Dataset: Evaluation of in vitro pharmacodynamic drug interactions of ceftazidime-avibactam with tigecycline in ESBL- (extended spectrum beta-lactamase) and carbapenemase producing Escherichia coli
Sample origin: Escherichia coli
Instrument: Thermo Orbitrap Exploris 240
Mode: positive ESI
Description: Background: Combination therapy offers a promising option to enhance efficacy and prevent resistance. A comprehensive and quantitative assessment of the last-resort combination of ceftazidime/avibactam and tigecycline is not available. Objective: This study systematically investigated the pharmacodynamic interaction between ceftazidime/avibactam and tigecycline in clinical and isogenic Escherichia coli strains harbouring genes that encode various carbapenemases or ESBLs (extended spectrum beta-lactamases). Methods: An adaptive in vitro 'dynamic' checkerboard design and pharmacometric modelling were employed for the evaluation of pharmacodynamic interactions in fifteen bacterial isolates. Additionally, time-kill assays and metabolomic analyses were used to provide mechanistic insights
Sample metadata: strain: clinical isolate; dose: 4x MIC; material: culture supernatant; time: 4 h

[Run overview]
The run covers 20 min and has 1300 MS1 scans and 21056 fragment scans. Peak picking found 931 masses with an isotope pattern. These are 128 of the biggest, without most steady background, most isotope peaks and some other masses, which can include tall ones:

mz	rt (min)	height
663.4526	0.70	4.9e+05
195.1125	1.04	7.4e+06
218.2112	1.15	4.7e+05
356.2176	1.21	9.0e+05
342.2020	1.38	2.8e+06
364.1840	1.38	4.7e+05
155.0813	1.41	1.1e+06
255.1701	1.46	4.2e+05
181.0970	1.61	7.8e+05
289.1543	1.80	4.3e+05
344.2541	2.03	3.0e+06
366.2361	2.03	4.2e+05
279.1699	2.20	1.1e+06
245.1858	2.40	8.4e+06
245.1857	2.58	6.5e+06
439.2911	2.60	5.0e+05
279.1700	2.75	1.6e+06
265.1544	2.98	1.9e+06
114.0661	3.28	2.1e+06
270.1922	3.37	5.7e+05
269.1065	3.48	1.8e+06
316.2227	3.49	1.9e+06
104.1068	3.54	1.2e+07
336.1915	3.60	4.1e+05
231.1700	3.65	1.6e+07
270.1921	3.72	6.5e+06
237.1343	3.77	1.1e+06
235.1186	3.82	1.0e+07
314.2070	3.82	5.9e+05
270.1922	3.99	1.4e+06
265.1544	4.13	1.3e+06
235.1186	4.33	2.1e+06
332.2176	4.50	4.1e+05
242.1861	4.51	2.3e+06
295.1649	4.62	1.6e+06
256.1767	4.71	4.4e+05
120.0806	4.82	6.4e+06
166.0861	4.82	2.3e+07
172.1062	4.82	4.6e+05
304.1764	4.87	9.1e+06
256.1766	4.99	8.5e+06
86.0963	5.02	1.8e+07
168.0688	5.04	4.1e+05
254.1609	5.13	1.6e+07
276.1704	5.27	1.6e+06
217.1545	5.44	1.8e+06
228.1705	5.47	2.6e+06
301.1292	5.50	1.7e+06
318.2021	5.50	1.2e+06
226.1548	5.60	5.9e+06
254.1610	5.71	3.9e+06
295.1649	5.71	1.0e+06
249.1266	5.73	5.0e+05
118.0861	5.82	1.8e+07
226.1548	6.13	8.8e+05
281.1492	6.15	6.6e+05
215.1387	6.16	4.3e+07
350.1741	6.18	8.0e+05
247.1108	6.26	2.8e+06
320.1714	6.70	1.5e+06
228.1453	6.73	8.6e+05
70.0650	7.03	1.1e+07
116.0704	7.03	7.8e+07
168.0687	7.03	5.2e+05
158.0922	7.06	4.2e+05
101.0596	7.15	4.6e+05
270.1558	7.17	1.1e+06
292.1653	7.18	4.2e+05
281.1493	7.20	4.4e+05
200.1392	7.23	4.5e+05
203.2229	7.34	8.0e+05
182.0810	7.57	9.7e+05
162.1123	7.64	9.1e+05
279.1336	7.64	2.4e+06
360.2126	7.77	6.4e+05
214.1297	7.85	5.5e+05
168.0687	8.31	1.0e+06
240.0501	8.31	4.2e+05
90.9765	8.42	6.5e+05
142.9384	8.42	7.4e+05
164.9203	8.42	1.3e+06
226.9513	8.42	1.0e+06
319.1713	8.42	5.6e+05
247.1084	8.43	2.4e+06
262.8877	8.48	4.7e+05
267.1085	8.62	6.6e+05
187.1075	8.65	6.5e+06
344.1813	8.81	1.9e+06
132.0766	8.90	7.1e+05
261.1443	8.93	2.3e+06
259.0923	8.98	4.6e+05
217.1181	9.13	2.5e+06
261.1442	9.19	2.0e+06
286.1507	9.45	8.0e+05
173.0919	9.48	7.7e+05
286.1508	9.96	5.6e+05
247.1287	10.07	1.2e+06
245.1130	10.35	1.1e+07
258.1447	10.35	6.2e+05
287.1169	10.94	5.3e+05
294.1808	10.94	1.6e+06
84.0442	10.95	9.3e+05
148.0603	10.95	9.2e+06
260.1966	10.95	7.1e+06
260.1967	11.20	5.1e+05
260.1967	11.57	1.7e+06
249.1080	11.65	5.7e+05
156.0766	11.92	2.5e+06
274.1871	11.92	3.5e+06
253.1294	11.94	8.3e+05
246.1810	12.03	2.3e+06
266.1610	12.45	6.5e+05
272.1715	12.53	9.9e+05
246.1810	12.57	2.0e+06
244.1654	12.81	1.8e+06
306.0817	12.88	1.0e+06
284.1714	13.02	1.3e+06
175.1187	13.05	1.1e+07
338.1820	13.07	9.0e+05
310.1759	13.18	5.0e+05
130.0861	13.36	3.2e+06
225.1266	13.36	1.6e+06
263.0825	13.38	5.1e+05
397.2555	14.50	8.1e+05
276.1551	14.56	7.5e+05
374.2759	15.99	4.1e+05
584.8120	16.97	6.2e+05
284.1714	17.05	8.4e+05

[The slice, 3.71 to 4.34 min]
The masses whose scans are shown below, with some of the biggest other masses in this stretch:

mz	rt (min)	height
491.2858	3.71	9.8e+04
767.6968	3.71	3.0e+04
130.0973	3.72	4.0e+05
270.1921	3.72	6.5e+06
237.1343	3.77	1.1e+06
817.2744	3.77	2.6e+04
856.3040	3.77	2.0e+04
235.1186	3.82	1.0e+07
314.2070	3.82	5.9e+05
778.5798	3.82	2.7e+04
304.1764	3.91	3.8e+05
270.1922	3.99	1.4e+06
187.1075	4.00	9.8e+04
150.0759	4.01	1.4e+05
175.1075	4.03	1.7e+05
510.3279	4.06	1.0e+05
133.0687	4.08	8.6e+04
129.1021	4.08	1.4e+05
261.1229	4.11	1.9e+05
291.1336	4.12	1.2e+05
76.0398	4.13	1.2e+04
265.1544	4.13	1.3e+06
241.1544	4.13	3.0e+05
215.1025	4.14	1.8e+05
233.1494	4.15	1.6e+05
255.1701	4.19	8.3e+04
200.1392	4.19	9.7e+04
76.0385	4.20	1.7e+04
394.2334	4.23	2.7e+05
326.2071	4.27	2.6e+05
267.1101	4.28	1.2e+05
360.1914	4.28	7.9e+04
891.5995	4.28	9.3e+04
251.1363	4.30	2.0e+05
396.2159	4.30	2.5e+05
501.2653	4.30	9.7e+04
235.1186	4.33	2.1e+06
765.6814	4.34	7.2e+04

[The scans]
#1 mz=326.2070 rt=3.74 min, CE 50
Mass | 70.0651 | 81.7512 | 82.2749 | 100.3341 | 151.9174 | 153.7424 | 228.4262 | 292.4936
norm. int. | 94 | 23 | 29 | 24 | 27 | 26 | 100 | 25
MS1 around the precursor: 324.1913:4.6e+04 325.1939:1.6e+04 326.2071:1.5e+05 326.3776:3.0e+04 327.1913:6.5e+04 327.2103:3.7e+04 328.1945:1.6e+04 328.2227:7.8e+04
Composition C16H28N3O4+; not identified further. A better scan would help confirm this. Much of the strong signal is not assigned to this ion.

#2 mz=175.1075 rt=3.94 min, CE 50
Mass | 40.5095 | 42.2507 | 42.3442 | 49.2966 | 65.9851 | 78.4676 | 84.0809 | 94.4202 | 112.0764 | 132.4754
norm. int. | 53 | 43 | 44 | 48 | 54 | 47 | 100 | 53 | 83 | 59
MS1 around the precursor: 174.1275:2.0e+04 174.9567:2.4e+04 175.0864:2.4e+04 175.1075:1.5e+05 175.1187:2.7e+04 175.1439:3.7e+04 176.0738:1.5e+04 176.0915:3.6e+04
Composition C7H15N2O3+; not identified further. Much of the strong signal is not assigned to this ion.

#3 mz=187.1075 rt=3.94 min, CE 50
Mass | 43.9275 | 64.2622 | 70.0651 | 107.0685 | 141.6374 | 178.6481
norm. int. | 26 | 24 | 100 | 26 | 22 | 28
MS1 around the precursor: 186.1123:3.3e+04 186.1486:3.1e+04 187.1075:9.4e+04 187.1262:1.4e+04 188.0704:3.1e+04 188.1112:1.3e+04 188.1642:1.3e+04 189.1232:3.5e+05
Ion C8H15N2O3+, likely [M+H]+ of C8H14N2O3; structure open. Much of the strong signal is not assigned to this ion.

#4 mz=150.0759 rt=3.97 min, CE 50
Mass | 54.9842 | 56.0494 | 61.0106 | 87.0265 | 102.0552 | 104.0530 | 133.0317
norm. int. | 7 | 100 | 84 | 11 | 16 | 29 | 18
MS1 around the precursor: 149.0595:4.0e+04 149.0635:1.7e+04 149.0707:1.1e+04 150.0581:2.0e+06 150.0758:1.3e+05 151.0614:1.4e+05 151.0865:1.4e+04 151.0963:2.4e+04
Ion C5H12NO4+, likely [M+H]+ of C5H11NO4; structure open. Much of the strong signal is not assigned to this ion. The spectrum may be mixed.

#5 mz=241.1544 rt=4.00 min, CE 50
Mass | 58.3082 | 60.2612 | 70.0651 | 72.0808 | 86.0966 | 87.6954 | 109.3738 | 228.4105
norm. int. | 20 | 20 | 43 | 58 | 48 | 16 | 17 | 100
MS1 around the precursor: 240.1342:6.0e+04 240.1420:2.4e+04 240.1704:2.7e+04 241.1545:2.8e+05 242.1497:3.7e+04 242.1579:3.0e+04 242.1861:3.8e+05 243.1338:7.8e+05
Composition C12H21N2O3+; not identified further. Much of the strong signal is not assigned to this ion.

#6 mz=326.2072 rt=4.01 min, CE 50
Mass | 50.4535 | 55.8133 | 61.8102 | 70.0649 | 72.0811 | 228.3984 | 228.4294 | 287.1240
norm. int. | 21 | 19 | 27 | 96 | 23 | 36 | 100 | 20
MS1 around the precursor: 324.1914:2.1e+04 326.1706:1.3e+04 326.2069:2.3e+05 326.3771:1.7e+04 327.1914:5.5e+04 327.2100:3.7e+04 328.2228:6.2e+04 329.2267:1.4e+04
Ion formula probably C16H28N3O4+. Much of the strong signal is not assigned to this ion.

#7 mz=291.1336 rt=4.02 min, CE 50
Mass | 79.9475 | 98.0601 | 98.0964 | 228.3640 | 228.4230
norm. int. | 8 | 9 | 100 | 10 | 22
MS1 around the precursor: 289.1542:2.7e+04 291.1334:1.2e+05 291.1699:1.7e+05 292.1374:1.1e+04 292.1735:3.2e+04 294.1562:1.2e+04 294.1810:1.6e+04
Ion C15H19N2O4+, likely [M+H]+ of C15H18N2O4; structure open. A better scan would help confirm this. The spectrum may be mixed.
Fragment ions: 98.0601 C5H8NO+; 98.0964 C6H12N+

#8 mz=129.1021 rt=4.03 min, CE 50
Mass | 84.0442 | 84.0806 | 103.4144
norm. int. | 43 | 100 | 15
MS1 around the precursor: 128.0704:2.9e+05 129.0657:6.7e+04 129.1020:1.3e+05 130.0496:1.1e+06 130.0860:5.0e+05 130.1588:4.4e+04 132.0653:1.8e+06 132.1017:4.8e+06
Ion C6H13N2O+, likely [M+H]+ of C6H12N2O; structure open.
Fragment ions: 84.0442 C4H6NO+; 84.0806 C5H10N+

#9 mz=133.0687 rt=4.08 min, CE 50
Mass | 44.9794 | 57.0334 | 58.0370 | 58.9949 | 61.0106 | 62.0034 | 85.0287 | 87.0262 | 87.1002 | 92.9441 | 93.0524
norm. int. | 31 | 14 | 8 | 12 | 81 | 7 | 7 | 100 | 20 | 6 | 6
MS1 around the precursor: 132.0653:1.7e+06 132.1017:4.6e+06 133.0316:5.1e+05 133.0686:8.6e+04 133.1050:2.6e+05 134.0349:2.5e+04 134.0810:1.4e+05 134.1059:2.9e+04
Composition C5H10NO3+; not identified further. The selected precursor is its M+1 isotope peak. The spectrum may be mixed.

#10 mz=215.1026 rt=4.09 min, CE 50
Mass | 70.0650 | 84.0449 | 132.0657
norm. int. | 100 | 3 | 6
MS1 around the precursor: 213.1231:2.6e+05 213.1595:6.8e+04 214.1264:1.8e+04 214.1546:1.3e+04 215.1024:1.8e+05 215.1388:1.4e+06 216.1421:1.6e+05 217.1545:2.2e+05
Ion C9H15N2O4+, likely [M+H]+ of C9H14N2O4; structure open. Class: Carboxylic acids and derivatives. The spectrum may be mixed.
Fragment ions: 70.0650 C4H8N+; 132.0657 C5H10NO3+

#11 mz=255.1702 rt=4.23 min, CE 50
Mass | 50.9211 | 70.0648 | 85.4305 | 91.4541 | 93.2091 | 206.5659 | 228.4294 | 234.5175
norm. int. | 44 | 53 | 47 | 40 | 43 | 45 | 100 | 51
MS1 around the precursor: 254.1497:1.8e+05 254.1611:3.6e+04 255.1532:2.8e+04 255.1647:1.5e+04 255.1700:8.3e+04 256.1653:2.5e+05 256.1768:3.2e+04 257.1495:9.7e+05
Ion formula probably C13H23N2O3+. A better scan would help confirm this. Much of the strong signal is not assigned to this ion.

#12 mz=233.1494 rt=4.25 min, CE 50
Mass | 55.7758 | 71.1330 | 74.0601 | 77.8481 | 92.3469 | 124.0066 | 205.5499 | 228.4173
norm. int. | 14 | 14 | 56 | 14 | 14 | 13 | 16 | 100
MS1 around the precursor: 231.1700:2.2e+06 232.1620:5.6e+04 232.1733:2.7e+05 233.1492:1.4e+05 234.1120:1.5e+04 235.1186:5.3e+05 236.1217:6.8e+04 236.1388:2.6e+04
Composition C10H21N2O4+; not identified further. A better scan would help confirm this. Much of the strong signal is not assigned to this ion.

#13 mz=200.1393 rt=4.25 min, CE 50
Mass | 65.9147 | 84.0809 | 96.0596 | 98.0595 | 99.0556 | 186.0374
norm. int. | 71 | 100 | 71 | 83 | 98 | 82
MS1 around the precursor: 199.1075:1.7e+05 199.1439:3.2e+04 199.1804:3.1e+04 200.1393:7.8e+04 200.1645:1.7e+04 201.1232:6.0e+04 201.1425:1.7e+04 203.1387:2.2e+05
Composition C9H18N3O2+; not identified further. This ion alone may not settle the call.
Fragment ions: 84.0809 C5H10N+; 98.0595 C5H8NO+; 99.0556 C4H7N2O+

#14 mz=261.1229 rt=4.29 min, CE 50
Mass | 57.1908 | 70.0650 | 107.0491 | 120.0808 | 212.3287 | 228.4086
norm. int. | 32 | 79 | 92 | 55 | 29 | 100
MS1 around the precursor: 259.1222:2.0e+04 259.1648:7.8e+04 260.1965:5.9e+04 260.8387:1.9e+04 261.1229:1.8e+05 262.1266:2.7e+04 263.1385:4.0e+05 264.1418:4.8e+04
Composition C14H17N2O3+; not identified further. Class: Carboxylic acids and derivatives.
Fragment ions: 70.0650 C4H8N+; 107.0491 C7H7O+; 120.0808 C8H10N+

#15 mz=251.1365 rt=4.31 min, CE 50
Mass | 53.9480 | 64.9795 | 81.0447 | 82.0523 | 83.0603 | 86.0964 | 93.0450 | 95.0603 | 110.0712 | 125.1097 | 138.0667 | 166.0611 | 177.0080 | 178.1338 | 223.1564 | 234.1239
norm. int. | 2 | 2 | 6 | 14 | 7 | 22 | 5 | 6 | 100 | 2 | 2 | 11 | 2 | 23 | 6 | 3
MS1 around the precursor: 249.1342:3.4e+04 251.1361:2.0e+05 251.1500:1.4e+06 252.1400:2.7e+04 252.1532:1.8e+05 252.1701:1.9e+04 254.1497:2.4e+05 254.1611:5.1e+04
Composition C11H20N2NaO3+; not identified further. This ion alone may not settle the call.
Fragment ions: 81.0447 C4H5N2+; 83.0603 C4H7N2+; 86.0964 C5H12N+; 93.0450 C5H5N2+; 95.0603 C5H7N2+

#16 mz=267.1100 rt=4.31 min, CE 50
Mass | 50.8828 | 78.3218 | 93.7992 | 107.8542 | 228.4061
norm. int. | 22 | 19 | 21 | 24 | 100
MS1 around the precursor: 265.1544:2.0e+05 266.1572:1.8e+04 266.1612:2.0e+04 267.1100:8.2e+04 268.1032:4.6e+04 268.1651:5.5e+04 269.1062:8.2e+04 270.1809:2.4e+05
Ion formula probably C11H20KN2O3+. This ion alone may not settle the call. Much of the strong signal is not assigned to this ion.

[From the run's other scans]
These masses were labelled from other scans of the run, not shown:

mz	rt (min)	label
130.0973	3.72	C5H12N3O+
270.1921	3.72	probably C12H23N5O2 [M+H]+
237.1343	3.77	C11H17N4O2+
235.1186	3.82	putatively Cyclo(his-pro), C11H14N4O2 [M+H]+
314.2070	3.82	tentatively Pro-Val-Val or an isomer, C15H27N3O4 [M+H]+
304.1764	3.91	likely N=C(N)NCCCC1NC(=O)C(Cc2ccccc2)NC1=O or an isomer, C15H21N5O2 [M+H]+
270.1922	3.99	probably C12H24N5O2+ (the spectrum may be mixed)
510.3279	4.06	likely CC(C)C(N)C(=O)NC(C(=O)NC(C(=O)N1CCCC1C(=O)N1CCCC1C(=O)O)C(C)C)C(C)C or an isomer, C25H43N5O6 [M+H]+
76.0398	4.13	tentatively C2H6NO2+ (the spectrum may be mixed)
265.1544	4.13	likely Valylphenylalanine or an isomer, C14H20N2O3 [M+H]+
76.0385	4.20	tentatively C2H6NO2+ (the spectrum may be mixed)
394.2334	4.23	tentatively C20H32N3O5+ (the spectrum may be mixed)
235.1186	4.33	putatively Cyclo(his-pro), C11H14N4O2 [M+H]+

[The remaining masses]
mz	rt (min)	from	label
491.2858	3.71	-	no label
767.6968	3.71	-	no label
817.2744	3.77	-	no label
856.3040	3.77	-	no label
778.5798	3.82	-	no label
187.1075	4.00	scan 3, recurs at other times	probably C8H14N2O3 [M+H]+ (the spectrum may be mixed) (perhaps background, or a peak's tail)
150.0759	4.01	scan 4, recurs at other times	probably C5H11NO4 [M+H]+ (the spectrum may be mixed) (perhaps background, or a peak's tail)
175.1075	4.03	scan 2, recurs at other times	probably C7H15N2O3+ (the spectrum may be mixed) (perhaps background, or a peak's tail)
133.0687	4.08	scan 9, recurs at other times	perhaps an isotope peak of C5H10NO3+ (perhaps background, or a peak's tail)
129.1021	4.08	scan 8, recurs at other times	probably C6H12N2O [M+H]+ (perhaps background, or a peak's tail)
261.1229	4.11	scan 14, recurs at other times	C14H17N2O3+ (perhaps background, or a peak's tail)
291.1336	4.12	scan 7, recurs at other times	probably C15H18N2O4 [M+H]+ (the spectrum may be mixed) (perhaps background, or a peak's tail)
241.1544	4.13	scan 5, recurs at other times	probably C12H21N2O3+ (the spectrum may be mixed) (perhaps background, or a peak's tail)
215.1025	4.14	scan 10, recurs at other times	probably C9H14N2O4 [M+H]+ (the spectrum may be mixed) (perhaps background, or a peak's tail)
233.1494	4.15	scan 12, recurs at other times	probably C10H21N2O4+ (the spectrum may be mixed) (perhaps background, or a peak's tail)
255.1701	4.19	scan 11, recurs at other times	tentatively C13H23N2O3+ (the spectrum may be mixed) (perhaps background, or a peak's tail)
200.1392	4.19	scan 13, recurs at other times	probably C9H18N3O2+ (perhaps background, or a peak's tail)
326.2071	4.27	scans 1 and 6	probably C16H28N3O4+ (the spectrum may be mixed)
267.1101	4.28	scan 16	tentatively C11H20KN2O3+ (the spectrum may be mixed)
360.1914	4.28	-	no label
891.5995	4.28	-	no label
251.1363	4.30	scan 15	probably C11H20N2NaO3+
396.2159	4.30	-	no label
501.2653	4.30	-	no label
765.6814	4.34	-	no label